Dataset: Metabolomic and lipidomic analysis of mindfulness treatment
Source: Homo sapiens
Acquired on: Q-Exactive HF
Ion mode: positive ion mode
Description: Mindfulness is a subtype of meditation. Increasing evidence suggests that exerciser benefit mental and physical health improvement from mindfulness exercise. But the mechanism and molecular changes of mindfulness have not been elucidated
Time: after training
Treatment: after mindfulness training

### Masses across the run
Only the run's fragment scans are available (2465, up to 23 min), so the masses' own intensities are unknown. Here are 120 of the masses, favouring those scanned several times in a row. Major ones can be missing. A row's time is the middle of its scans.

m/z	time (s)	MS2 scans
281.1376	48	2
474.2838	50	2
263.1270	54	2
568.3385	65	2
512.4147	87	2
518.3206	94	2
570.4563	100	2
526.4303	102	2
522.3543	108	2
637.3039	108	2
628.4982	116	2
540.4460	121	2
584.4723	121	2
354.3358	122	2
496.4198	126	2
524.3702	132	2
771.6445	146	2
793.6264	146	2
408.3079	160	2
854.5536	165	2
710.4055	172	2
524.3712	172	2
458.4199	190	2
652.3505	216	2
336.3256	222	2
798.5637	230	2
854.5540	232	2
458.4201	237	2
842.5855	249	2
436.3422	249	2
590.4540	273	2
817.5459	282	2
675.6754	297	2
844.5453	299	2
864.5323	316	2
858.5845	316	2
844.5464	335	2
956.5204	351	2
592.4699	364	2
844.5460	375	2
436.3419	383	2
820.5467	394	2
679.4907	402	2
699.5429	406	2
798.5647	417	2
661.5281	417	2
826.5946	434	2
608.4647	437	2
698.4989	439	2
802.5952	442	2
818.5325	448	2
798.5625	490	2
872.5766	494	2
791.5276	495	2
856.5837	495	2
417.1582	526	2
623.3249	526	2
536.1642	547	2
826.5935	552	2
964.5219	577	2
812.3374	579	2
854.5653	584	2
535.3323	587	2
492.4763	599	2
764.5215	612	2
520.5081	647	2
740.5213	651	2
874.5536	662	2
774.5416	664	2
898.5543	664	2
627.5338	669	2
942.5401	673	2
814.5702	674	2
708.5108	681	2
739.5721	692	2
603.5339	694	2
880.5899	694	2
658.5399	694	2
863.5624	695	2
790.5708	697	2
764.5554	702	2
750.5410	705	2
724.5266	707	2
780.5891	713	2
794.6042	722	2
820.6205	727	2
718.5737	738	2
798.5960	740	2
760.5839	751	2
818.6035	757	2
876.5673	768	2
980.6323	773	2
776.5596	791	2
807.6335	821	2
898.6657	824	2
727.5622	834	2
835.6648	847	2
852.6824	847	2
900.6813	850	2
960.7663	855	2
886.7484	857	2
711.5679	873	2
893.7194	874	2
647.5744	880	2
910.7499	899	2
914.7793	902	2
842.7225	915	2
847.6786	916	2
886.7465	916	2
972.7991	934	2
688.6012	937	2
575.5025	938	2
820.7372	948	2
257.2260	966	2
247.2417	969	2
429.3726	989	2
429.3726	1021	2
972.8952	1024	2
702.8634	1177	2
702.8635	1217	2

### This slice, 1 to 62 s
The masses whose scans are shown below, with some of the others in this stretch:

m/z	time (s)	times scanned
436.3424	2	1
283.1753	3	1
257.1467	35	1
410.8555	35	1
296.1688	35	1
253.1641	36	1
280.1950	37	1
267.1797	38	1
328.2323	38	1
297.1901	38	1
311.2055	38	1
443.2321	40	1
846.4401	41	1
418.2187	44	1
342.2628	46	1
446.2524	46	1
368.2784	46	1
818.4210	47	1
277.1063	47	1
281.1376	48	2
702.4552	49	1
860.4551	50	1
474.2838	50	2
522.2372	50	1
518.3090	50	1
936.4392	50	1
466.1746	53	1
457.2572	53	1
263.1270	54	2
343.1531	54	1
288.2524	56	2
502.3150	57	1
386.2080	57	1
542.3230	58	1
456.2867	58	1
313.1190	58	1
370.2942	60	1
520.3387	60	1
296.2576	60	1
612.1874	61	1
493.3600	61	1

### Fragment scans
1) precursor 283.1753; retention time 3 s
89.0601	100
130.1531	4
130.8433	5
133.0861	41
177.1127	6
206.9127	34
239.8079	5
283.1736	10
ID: Assigned ions: 177.1127 C8H17O4+, 133.0861 C6H13O3+, 89.0601 C4H9O2+. Hexaethylene glycol, OCCOCCOCCOCCOCCOCCO or a close isomer (C12H26O7, [M+H]+).
Chance of each structure for C12H26O7 [M+H]+: 46% Hexaethylene glycol, OCCOCCOCCOCCOCCOCCO; 54% other

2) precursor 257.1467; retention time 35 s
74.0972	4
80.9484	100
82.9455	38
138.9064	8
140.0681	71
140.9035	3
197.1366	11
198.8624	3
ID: Ion formula probably C10H22N2NaO4+.

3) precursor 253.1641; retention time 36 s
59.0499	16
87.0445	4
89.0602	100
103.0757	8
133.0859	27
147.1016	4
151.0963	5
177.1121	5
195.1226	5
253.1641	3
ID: Peaks explained: 133.0859 C6H13O3+, 89.0602 C4H9O2+, 59.0499 C3H7O+. C11H25O6+; most likely C11H24O6 as [M+H]+. No structure assigned.
Chance of each structure for C11H24O6 [M+H]+: 11% CC(CO)OCCOCCOCCOCCO (in silico); 89% other

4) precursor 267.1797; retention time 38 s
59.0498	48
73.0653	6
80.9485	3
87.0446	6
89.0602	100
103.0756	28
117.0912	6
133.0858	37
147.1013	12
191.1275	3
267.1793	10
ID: Assigned ions: 89.0602 C4H9O2+, 59.0498 C3H7O+. C12H27O6+; most likely C12H26O6 as [M+H]+. No structure assigned.
Chance of each structure for C12H26O6 [M+H]+: 8% CC(O)COCCOCCOCCOCC(C)O; 5% CC(CO)OCCOCCOCCOC(C)CO; 5% OCCCOCCOCCOCCOCCCO; 4% CC(CO)OCC(C)OCCOCCOCCO (in silico); 3% CC(O)COC(C)COCCOCCOCCO (in silico); 75% other

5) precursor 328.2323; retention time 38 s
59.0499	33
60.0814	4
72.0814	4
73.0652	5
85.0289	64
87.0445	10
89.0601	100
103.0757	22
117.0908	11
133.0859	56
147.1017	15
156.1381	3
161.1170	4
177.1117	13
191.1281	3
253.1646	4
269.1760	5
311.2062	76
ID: Precursor loses NH3 to 311.2062. Fragments: 311.2062 C14H31O7+, 89.0601 C4H9O2+. Tentatively COCCOCCOCCOCCOCCOCCOC (C14H30O7, [M+NH4]+).
Chance of each structure for C14H30O7 [M+NH4]+: 57% COCCOCCOCCOCCOCCOCCOC; 43% other

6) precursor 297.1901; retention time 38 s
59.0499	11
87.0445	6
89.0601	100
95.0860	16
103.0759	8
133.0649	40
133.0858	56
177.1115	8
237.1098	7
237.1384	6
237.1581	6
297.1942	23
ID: Fragment formulas: 133.0858 C6H13O3+, 133.0649 C9H9O+, 95.0860 C7H11+, 89.0601 C4H9O2+. C13H29O7+; most likely C13H28O7 as [M+H]+. No structure assigned.
Chance of each structure for C13H28O7 [M+H]+: 19% hexaethylene glycol monomethyl ether, COCCOCCOCCOCCOCCOCCO; 11% CC(CO)OCCOCCOCCOCCOCCO (in silico); 10% OCCCOCCOCCOCCOCCOCCO; 9% CC(O)COCCOCCOCCOCCOCCO; 51% other

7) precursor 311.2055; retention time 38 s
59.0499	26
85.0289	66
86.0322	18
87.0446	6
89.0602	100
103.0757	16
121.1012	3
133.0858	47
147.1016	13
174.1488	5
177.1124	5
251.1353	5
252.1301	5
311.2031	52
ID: Appears at about the same time as scan 5, and together they fit one molecule, C14H30O7, as [M+NH4]+ there and [M+H]+ here. From this scan alone: Low-mass fragments fit 103.0757 C5H11O2+, 89.0602 C4H9O2+, 87.0446 C4H7O2+, 85.0289 C4H5O2+, 59.0499 C3H7O+. Possible markers: 89.0602 (polyethylene glycol unit). Tentative formulas, best first: C14H31O7+ 0.57. If right, neutral C14H30O7, [M+H]+.

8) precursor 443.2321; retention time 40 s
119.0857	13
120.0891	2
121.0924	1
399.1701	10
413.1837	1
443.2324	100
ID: Peaks explained: 399.1701 C25H23N2O3+, 119.0857 C9H11+. Ion formula C28H31N2O3+; adduct and structure open. Class: Benzopyrans.

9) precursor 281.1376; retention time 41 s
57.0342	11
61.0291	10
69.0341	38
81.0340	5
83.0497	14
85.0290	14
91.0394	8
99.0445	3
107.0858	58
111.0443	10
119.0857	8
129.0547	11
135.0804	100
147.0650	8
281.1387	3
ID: Ion formula C15H21O5+; adduct and structure open.
Chance of each structure for C15H22O6 [M+H-H2O]+: 27% Cc1ccc(C2OC(CO)C(O)C(C(O)CO)O2)cc1C; 9% Cc1ccc(C2OCC(O)C(C(O)C(O)CO)O2)cc1C; 7% Cc1ccc(C2OCC(O)C(C(O)C(O)CO)O2)c(C)c1; 57% other

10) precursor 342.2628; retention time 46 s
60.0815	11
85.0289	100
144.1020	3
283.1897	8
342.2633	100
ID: acylcarnitine; CAR 12:1; C19H35NO4; [M+H]+.

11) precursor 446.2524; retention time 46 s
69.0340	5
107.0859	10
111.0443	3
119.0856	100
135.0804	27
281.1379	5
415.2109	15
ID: C25H36NO6+; most likely C25H32O6 as [M+NH4]+. No structure assigned.
Chance of each structure for C25H32O6 [M+NH4]+: 13% Cc1ccc(C2OC(C(O)CO)C3OC(c4ccc(C)c(C)c4)OC(C)C3O2)cc1C; 9% Cc1ccc(C2OC3COC(c4ccc(C(C)C)cc4)OC3C(C(O)CO)O2)cc1C; 5% Cc1ccc(C2OCC3OC(c4ccc(C(C)C)cc4)OC(C(O)CO)C3O2)cc1C; 73% other

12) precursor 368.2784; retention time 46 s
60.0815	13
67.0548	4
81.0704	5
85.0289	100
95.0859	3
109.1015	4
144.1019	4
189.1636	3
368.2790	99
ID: Fragments are those of a acylcarnitine. Mass fits CAR 14:2, C21H37NO4, as [M+H]+.

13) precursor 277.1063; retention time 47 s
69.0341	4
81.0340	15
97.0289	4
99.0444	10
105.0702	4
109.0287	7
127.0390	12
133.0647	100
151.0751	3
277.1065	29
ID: Fragment formulas: 133.0647 C9H9O+, 127.0390 C6H7O3+, 99.0444 C5H7O2+, 81.0340 C5H5O+. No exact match. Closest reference: 4,6-O-Benzylidene-D-glucopyranose, OC1OC2COC(c3ccccc3)OC2C(O)C1O ([M+H-H2O]+ 251.0914), shifted by +26.0157 (+C2H2). That gives C15H17O5+. The scaffold is a hypothesis.

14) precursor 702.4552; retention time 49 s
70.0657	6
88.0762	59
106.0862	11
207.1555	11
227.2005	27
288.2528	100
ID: Low-mass fragments fit 106.0862 C4H12NO2+, 88.0762 C4H10NO+, 70.0657 C4H8N+.

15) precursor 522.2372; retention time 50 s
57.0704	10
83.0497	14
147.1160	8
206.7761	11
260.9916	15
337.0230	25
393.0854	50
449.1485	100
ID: Low-mass fragments fit 83.0497 C5H7O+, 57.0704 C4H9+. Tentative formulas, best first: C23H40NO10S+ 0.13.

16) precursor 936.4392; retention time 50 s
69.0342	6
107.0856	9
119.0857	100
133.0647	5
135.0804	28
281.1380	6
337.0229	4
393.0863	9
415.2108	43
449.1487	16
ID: Low-mass fragments fit 119.0857 C9H11+, 107.0856 C8H11+, 69.0342 C4H5O+.

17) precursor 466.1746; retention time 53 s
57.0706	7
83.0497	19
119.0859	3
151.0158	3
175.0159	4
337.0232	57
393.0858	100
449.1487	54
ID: Precursor loses NH3 to 449.1487. Low-mass fragments fit 83.0497 C5H7O+, 57.0706 C4H9+. Tentative formulas, best first: C19H34NO8P2+ 0.35.

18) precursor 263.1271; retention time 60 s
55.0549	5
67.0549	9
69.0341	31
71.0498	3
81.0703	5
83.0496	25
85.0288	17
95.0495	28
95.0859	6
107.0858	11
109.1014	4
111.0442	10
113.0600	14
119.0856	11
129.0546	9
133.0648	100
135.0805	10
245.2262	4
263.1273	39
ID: Ion formula C15H19O4+; adduct and structure open.

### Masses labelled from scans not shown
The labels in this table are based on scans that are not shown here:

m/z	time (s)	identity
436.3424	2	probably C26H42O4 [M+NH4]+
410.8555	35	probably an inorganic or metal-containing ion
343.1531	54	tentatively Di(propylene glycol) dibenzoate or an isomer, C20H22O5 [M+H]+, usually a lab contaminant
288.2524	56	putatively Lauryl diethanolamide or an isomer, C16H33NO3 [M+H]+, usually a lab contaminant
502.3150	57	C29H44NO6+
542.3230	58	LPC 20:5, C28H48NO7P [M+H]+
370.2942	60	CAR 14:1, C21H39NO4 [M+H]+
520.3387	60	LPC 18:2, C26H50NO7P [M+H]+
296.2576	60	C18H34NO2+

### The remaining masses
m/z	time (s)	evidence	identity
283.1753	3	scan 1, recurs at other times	Hexaethylene glycol or an isomer, C12H26O7 [M+H]+, usually a lab contaminant (perhaps background, or a peak's tail)
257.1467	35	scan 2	tentatively C10H22N2NaO4+
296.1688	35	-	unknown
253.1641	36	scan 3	probably C11H24O6 [M+H]+
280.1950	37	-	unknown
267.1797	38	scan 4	probably C12H26O6 [M+H]+
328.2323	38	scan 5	tentatively COCCOCCOCCOCCOCCOCCOC, C14H30O7 [M+NH4]+, usually a lab contaminant
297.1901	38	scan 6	probably C13H28O7 [M+H]+
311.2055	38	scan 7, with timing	probably [M+H]+ of the molecule that gives 328.2323 (tentatively COCCOCCOCCOCCOCCOCCOC), usually a lab contaminant
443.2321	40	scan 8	C28H31N2O3+
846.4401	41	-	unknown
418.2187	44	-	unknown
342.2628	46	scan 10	CAR 12:1, C19H35NO4 [M+H]+
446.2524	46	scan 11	probably C25H32O6 [M+NH4]+
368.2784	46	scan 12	CAR 14:2, C21H37NO4 [M+H]+
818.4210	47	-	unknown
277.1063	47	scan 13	C15H17O5+
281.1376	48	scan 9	C15H21O5+
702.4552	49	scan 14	unknown
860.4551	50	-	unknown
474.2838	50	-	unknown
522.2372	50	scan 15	unknown
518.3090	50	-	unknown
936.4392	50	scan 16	unknown
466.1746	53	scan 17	unknown
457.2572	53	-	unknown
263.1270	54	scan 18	C15H19O4+
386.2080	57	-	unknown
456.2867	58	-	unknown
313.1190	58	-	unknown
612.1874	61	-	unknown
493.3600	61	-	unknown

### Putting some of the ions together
- At 38 s, 2 masses probably come from one molecule, tentatively COCCOCCOCCOCCOCCOCCOC (C14H30O7), usually a lab contaminant: 328.2323 [M+NH4]+ and 311.2055 [M+H]+.